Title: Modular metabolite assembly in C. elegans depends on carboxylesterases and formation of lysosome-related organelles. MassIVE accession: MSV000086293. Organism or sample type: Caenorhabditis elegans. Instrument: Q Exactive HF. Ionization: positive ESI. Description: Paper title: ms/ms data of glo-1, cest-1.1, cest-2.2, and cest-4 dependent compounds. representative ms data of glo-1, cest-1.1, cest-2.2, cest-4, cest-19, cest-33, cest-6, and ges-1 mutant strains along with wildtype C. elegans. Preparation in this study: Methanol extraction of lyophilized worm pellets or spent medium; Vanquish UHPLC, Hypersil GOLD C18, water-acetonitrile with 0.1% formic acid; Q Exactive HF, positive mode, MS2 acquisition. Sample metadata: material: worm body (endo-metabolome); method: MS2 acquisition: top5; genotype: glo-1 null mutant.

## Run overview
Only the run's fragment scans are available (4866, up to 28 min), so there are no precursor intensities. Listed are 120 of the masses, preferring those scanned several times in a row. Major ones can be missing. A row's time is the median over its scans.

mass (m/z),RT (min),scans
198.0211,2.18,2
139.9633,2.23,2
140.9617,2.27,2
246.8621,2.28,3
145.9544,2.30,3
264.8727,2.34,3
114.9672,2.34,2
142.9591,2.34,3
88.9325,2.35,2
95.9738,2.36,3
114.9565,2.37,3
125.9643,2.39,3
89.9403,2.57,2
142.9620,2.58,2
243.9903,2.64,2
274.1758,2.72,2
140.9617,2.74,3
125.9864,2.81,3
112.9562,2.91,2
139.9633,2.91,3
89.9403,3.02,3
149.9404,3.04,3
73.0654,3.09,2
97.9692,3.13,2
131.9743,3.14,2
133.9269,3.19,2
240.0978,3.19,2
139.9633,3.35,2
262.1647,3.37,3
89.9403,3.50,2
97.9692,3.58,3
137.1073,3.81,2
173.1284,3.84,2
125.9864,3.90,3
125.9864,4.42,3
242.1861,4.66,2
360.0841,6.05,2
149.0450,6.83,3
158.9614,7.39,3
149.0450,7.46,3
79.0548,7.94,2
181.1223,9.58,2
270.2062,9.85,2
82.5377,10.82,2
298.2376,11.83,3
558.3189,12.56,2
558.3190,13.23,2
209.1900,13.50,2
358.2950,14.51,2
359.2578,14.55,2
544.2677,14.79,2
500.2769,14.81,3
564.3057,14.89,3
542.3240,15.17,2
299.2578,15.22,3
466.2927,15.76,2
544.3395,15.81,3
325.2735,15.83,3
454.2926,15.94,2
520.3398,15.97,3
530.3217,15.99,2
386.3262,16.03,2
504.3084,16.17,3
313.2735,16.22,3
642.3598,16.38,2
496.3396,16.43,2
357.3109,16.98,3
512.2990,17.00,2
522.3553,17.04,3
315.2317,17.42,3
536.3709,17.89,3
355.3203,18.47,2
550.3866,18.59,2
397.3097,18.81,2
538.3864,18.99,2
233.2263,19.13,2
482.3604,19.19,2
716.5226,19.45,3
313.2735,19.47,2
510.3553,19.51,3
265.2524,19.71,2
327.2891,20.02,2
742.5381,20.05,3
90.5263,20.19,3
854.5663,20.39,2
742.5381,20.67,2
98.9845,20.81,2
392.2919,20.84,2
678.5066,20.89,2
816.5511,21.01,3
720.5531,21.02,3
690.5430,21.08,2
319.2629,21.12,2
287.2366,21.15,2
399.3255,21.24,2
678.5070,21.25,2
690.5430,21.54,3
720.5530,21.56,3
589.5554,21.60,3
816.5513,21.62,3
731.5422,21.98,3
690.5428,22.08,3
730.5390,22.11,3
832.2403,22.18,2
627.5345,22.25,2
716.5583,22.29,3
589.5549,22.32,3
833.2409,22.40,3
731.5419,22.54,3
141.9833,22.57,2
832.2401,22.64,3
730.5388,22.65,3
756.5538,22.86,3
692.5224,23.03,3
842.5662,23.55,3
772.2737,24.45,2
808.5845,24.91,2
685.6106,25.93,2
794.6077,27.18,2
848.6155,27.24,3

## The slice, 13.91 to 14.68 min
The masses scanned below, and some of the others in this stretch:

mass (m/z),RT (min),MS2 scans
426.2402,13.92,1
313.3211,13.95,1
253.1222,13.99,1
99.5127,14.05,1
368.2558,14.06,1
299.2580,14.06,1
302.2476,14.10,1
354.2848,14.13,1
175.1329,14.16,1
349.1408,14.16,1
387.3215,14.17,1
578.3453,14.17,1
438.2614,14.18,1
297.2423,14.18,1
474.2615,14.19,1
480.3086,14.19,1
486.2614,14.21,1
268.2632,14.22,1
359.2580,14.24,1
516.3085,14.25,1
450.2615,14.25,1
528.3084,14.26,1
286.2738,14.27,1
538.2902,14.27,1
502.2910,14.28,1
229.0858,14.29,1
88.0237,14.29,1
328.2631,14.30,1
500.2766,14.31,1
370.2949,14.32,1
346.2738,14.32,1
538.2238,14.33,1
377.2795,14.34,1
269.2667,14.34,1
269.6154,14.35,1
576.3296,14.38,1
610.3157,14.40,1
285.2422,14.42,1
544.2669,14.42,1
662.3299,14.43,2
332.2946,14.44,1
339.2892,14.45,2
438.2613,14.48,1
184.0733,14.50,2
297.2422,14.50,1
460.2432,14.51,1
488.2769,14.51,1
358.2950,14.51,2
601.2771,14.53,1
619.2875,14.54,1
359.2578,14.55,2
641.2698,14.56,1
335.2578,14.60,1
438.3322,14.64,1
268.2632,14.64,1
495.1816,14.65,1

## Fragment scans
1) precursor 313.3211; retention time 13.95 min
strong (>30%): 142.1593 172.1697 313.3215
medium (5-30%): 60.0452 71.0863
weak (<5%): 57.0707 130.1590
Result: Likely formula C19H40N2O ([M+H]+, ion C19H41N2O+). Likely class: Carboxylic acids and derivatives.
Structure candidates for C19H40N2O [M+H]+, most likely first: CCCCCCCCNCCC(=O)NCCCCCCCC (in silico) 10% | not listed 90%
Assigned peaks: 60.0452 C2H6NO+ | 71.0863 C5H11+ | 130.1590 C8H20N+ | 142.1593 C9H20N+ | 172.1697 C10H22NO+ | 313.3215 precursor

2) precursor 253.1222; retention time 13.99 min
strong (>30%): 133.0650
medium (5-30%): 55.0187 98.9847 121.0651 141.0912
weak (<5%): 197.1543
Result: Likely formula C17H16O2 ([M+H]+, ion C17H17O2+).
Structure candidates for C17H16O2 [M+H]+, most likely first: nyasol, C=CC(C=Cc1ccc(O)cc1)c1ccc(O)cc1 9% | 6,6a,11,11a-tetrahydro-5H-benzo[a]fluorene-3,9-diol, Oc1ccc2c(c1)CC1c3ccc(O)cc3CCC21 3% | not listed 88%
Assigned peaks: 55.0187 C3H3O+ | 121.0651 C8H9O+ | 133.0650 C9H9O+

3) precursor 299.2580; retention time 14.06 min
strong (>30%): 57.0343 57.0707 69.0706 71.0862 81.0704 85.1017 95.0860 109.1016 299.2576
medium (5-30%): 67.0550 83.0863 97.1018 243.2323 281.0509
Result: The ion is C18H35O3+. Likely class: Glycerolipids.
Assigned peaks: 57.0343 C3H5O+ | 57.0707 C4H9+ | 67.0550 C5H7+ | 69.0706 C5H9+ | 71.0862 C5H11+ | 81.0704 C6H9+ | 83.0863 C6H11+ | 85.1017 C6H13+ | 95.0860 C7H11+ | 97.1018 C7H13+ | 109.1016 C8H13+ | 243.2323 C15H31O2+ (C3H4O lost) | 299.2576 precursor

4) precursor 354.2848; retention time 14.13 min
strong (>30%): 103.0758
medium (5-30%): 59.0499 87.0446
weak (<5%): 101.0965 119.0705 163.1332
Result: Likely formula C17H36O6 ([M+NH4]+, ion C17H40NO6+). Likely class: Organooxygen compounds.
Structure candidates for C17H36O6 [M+NH4]+, most likely first: CCCCOCCOCCOCOCCOCCOCCCC 42% | not listed 58%
Assigned peaks: 59.0499 C3H7O+ | 87.0446 C4H7O2+ | 103.0758 C5H11O2+ | 119.0705 C5H11O3+

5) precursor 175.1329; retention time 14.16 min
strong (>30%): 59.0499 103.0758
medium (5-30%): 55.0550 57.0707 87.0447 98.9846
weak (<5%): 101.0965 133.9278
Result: The ion is C9H19O3+.
Assigned peaks: 55.0550 C4H7+ | 57.0707 C4H9+ | 59.0499 C3H7O+ | 87.0447 C4H7O2+ (C5H12O lost) | 103.0758 C5H11O2+ (C4H8O lost)

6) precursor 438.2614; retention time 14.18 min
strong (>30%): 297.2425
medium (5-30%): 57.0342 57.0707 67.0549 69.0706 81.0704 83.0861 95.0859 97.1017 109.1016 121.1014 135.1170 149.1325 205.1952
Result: [M+H]+ of LPE 15:1, C20H40NO7P (rule-based lipid annotation). Double-bond position and branching are not determined.
Assigned peaks: 57.0342 C3H5O+ | 57.0707 C4H9+ | 67.0549 C5H7+ | 69.0706 C5H9+ | 81.0704 C6H9+ | 83.0861 C6H11+ | 95.0859 C7H11+ | 97.1017 C7H13+ | 109.1016 C8H13+ | 121.1014 C9H13+ | 135.1170 C10H15+ | 149.1325 C11H17+ | 205.1952 C15H25+

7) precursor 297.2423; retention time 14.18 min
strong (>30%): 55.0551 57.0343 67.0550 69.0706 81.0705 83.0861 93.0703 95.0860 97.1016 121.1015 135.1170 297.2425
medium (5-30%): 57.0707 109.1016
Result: The ion is C18H33O3+. Likely class: Glycerolipids.
Assigned peaks: 55.0551 C4H7+ | 57.0343 C3H5O+ | 57.0707 C4H9+ | 67.0550 C5H7+ | 69.0706 C5H9+ | 81.0705 C6H9+ | 83.0861 C6H11+ | 93.0703 C7H9+ | 95.0860 C7H11+ | 97.1016 C7H13+ | 109.1016 C8H13+ | 121.1015 C9H13+ | 135.1170 C10H15+ | 297.2425 precursor

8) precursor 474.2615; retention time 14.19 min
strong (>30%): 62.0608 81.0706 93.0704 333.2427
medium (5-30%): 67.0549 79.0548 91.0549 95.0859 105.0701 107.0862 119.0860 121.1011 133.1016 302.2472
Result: The ion is C23H41NO7P+. Likely class: Glycerophospholipids.
Assigned peaks: 62.0608 C2H8NO+ | 67.0549 C5H7+ | 79.0548 C6H7+ | 81.0706 C6H9+ | 91.0549 C7H7+ | 93.0704 C7H9+ | 95.0859 C7H11+ | 105.0701 C8H9+ | 107.0862 C8H11+ | 119.0860 C9H11+ | 121.1011 C9H13+ | 133.1016 C10H13+ | 333.2427 C21H33O3+

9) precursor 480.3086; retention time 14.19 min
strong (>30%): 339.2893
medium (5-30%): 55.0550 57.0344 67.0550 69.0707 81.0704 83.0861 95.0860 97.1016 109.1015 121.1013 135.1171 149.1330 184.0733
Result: The ion is C23H47NO7P+.

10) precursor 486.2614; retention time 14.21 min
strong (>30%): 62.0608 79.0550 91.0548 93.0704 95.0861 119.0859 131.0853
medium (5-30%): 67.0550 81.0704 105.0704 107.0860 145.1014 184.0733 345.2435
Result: Precursor loses C2H8NO4P to 345.2435. Ranked ion formulas (unconfirmed): C24H41NO7P+, score 0.60. If right, neutral C24H40NO7P, [M+H]+. Under C24H41NO7P+: fragment formulas: 345.2435 C22H33O3+, 184.0733 C5H15NO4P+, 145.1014 C11H13+, 131.0853 C10H11+, 119.0859 C9H11+, 107.0860 C8H11+, 105.0704 C8H9+, 95.0861 C7H11+, 93.0704 C7H9+, 91.0548 C7H7+, 81.0704 C6H9+, 79.0550 C6H7+, 67.0550 C5H7+, 62.0608 C2H8NO+.

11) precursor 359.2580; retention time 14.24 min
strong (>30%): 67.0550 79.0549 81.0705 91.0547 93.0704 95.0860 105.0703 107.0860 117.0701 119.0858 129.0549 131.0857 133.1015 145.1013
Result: The ion is C23H35O3+.
Assigned peaks: 67.0550 C5H7+ | 79.0549 C6H7+ | 81.0705 C6H9+ | 91.0547 C7H7+ | 93.0704 C7H9+ | 95.0860 C7H11+ | 105.0703 C8H9+ | 107.0860 C8H11+ | 117.0701 C9H9+ | 119.0858 C9H11+ | 129.0549 C6H9O3+ | 131.0857 C10H11+ | 133.1015 C10H13+ | 145.1013 C11H13+

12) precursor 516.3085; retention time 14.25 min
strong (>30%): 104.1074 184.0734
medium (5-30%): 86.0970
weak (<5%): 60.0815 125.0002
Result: [M+H]+ of LPC 18:4, C26H46NO7P (rule-based lipid annotation).
Assigned peaks: 86.0970 C5H12N+ | 104.1074 C5H14NO+ | 184.0734 C5H15NO4P+

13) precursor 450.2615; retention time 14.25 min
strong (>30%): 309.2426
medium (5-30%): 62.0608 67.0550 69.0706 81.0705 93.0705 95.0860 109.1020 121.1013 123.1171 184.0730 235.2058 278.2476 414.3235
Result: The ion is C21H41NO7P+. Likely class: Glycerophospholipids.
Assigned peaks: 62.0608 C2H8NO+ | 67.0550 C5H7+ | 69.0706 C5H9+ | 81.0705 C6H9+ | 93.0705 C7H9+ | 95.0860 C7H11+ | 109.1020 C8H13+ | 121.1013 C9H13+ | 123.1171 C9H15+ | 235.2058 C16H27O+

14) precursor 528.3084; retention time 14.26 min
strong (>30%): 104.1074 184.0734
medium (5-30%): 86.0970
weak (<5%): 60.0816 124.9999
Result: Level 3: LPC 19:5 | C27H46NO7P | [M+H]+.
Assigned peaks: 86.0970 C5H12N+ | 104.1074 C5H14NO+ | 124.9999 C2H6O4P+ | 184.0734 C5H15NO4P+

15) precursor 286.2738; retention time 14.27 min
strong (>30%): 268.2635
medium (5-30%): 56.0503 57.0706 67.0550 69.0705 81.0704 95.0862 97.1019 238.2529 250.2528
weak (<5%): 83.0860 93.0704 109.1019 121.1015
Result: The ion is C17H36NO2+.

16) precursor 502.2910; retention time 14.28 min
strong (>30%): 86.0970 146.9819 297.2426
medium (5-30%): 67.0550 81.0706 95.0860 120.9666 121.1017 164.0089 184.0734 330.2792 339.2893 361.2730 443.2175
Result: The ion is C23H46NNaO7P+. Likely class: Glycerophospholipids.
Assigned peaks: 67.0550 C5H7+ | 81.0706 C6H9+ | 86.0970 C5H12N+ | 95.0860 C7H11+ | 121.1017 C9H13+ | 146.9819 C2H5NaO4P+ | 164.0089 C2H8NNaO4P+ | 330.2792 C20H37NNaO+ | 339.2893 C19H40NaO3+ | 361.2730 C21H38NaO3+ | 443.2175 C20H37NaO7P+ (C3H9N lost)

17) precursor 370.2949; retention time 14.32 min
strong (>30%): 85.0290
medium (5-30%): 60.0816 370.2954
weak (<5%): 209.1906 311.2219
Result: Level 3: CAR 14:1 | C21H39NO4 | [M+H]+.
Assigned peaks: 60.0816 C3H10N+ | 85.0290 C4H5O2+ | 370.2954 precursor

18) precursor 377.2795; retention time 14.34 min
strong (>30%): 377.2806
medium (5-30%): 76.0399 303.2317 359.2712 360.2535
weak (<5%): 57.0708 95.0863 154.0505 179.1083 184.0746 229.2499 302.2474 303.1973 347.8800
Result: The ion is C22H37N2O3+.

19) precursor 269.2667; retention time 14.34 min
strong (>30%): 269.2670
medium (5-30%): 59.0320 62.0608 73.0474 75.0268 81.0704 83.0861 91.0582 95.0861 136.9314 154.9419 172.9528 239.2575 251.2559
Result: Precursor loses CH2O to 239.2575. Fragments with one fitting formula: 62.0608 C2H8NO+.

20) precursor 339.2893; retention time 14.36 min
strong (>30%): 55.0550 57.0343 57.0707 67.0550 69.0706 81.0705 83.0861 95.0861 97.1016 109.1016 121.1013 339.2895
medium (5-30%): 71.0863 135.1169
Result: Likely formula C21H40O4 ([M+H-H2O]+, ion C21H39O3+). Likely class: Glycerolipids.
Assigned peaks: 55.0550 C4H7+ | 57.0343 C3H5O+ | 57.0707 C4H9+ | 67.0550 C5H7+ | 69.0706 C5H9+ | 71.0863 C5H11+ | 81.0705 C6H9+ | 83.0861 C6H11+ | 95.0861 C7H11+ | 97.1016 C7H13+ | 109.1016 C8H13+ | 121.1013 C9H13+ | 135.1169 C10H15+ | 339.2895 precursor

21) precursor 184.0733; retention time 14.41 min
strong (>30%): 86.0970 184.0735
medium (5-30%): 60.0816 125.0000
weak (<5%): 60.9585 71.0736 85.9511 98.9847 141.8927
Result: The ion is C5H15NO4P+.
Assigned peaks: 60.0816 C3H10N+ | 86.0970 C5H12N+ (H3PO4 lost) | 98.9847 H4O4P+ (C5H11N lost) | 125.0000 C2H6O4P+ (C3H9N lost) | 184.0735 precursor

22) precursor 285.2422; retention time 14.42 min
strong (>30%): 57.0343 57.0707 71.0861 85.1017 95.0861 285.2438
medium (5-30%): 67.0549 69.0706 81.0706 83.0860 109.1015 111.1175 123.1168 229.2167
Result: The ion is C17H33O3+. Likely class: Glycerolipids.
Assigned peaks: 57.0343 C3H5O+ | 57.0707 C4H9+ | 67.0549 C5H7+ | 69.0706 C5H9+ | 71.0861 C5H11+ | 81.0706 C6H9+ | 83.0860 C6H11+ | 85.1017 C6H13+ | 95.0861 C7H11+ | 109.1015 C8H13+ | 111.1175 C8H15+ | 123.1168 C9H15+ | 229.2167 C14H29O2+ (C3H4O lost) | 285.2438 precursor

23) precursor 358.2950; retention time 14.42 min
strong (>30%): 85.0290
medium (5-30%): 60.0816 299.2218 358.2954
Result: Lipid: CAR 13:0 (C20H39NO4, [M+H]+).
Assigned peaks: 60.0816 C3H10N+ | 85.0290 C4H5O2+ | 358.2954 precursor

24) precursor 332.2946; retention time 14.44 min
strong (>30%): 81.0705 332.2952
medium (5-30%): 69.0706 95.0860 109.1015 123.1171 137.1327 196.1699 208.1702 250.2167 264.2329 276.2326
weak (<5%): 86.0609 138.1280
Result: Likely formula C22H37NO ([M+H]+, ion C22H38NO+).
Assigned peaks: 69.0706 C5H9+ | 81.0705 C6H9+ | 86.0609 C4H8NO+ | 95.0860 C7H11+ | 109.1015 C8H13+ | 123.1171 C9H15+ | 137.1327 C10H17+ | 138.1280 C9H16N+ | 196.1699 C12H22NO+ | 208.1702 C13H22NO+ | 250.2167 C16H28NO+ (C6H10 lost) | 264.2329 C17H30NO+ (C5H8 lost) | 276.2326 C18H30NO+ (C4H8 lost) | 332.2952 precursor

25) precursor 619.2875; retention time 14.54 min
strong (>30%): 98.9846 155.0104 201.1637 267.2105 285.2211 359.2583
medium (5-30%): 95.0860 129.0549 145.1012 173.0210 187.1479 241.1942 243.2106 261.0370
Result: The ion is C29H48O12P+. Likely class: Glycerophospholipids.
Assigned peaks: 95.0860 C7H11+ | 98.9846 H4O4P+ | 129.0549 C6H9O3+ | 145.1012 C11H13+ | 155.0104 C3H8O5P+ | 173.0210 C3H10O6P+ | 201.1637 C15H21+ | 359.2583 C23H35O3+

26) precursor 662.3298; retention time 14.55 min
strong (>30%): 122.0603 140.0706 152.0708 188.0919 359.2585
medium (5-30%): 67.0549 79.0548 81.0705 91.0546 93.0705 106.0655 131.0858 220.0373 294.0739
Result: Best ion formula, uncertain: C31H53NO12P+.
Structure candidates for C31H52NO12P [M+H]+, most likely first: CCC=CCC=CCC=CCC=CCC=CCCCC(=O)OC(CO)COP(=O)(O)OCCNCC1(O)OCC(O)C(O)C1O (in silico) 8% | CCC=CCC=CCC=CCC=CCC=CCCCC(=O)OCC(O)COP(=O)(O)OCCNCC1(O)OCC(O)C(O)C1O (in silico) 5% | not listed 87%
Assigned peaks: 67.0549 C5H7+ | 79.0548 C6H7+ | 81.0705 C6H9+ | 91.0546 C7H7+ | 93.0705 C7H9+ | 106.0655 C7H8N+ | 122.0603 C7H8NO+ | 131.0858 C10H11+ | 140.0706 C7H10NO2+ | 152.0708 C8H10NO2+ | 188.0919 C8H14NO4+ | 220.0373 C7H11NO5P+ | 294.0739 C14H14O7+• | 359.2585 C23H35O3+

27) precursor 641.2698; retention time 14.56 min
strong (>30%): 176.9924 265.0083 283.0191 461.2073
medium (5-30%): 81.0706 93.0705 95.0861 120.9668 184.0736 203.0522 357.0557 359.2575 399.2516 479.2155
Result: Best ion formula, uncertain: C29H47NaO12P+. This scan alone may not settle the call.

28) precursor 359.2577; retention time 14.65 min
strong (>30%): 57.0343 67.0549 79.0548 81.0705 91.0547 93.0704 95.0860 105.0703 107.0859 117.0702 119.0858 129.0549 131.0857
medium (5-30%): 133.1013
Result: The ion is C23H35O3+.
Assigned peaks: 57.0343 C3H5O+ | 67.0549 C5H7+ | 79.0548 C6H7+ | 81.0705 C6H9+ | 91.0547 C7H7+ | 93.0704 C7H9+ | 95.0860 C7H11+ | 105.0703 C8H9+ | 107.0859 C8H11+ | 117.0702 C9H9+ | 119.0858 C9H11+ | 129.0549 C6H9O3+ | 131.0857 C10H11+ | 133.1013 C10H13+

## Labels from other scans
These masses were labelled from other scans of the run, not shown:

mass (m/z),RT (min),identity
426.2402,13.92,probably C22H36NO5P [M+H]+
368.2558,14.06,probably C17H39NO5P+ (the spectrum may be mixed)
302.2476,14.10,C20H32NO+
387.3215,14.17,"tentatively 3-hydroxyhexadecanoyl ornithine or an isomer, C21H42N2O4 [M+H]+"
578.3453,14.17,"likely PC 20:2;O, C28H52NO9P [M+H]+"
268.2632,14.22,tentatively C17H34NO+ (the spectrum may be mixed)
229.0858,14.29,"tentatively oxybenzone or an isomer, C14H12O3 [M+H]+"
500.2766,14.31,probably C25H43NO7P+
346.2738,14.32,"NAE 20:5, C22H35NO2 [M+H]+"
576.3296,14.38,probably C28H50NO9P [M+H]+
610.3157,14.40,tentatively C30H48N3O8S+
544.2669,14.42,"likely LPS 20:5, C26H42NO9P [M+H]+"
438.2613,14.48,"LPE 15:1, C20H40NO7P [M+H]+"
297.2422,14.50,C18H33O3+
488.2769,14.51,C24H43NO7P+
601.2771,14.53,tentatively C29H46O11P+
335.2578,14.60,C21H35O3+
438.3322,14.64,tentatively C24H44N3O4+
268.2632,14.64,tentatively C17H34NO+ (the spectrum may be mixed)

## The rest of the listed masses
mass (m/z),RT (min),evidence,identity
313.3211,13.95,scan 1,probably C19H40N2O [M+H]+
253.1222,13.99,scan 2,probably C17H16O2 [M+H]+
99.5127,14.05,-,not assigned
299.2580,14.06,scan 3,C18H35O3+
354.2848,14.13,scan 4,probably C17H36O6 [M+NH4]+
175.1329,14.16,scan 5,C9H19O3+
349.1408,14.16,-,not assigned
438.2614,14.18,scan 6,"LPE 15:1, C20H40NO7P [M+H]+"
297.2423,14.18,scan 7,C18H33O3+
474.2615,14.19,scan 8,C23H41NO7P+
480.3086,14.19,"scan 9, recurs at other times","probably C23H47NO7P+ (perhaps background, or a peak's tail)"
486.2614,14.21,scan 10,not assigned
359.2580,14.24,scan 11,C23H35O3+
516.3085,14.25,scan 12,"LPC 18:4, C26H46NO7P [M+H]+"
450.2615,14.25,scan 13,C21H41NO7P+
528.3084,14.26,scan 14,"LPC 19:5, C27H46NO7P [M+H]+"
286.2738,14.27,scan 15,probably C17H36NO2+
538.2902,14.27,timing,probably [M+Na]+ of the molecule that gives 516.3085 (LPC 18:4)
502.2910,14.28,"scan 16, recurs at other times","C23H46NNaO7P+ (perhaps background, or a peak's tail)"
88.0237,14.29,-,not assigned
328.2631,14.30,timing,probably [M+H-H2O]+ of the molecule that gives 346.2738 (NAE 20:5)
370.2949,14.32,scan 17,"CAR 14:1, C21H39NO4 [M+H]+"
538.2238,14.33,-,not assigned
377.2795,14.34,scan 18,probably C22H37N2O3+
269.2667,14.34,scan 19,not assigned
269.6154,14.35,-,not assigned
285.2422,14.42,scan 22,C17H33O3+
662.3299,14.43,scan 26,tentatively C31H53NO12P+
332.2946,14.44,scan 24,probably C22H37NO [M+H]+
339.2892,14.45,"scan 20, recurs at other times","probably C21H40O4 [M+H-H2O]+ (perhaps background, or a peak's tail)"
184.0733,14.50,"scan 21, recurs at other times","C5H15NO4P+ (perhaps background, or a peak's tail)"
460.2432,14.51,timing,probably [M+Na]+ of the molecule that gives 438.2613 (LPE 15:1)
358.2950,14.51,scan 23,"CAR 13:0, C20H39NO4 [M+H]+"
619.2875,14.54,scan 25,C29H48O12P+
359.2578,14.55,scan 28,C23H35O3+
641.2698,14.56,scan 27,tentatively C29H47NaO12P+
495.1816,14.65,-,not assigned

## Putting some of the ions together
- At 14.25 min, 2 masses probably come from one molecule, LPC 18:4 (C26H46NO7P): 516.3085 [M+H]+ and 538.2902 [M+Na]+.
- At 14.32 min, 2 masses probably come from one molecule, NAE 20:5 (C22H35NO2): 346.2738 [M+H]+ and 328.2631 [M+H-H2O]+.
- At 14.48 min, 2 masses probably come from one molecule, LPE 15:1 (C20H40NO7P): 438.2613 [M+H]+ and 460.2432 [M+Na]+.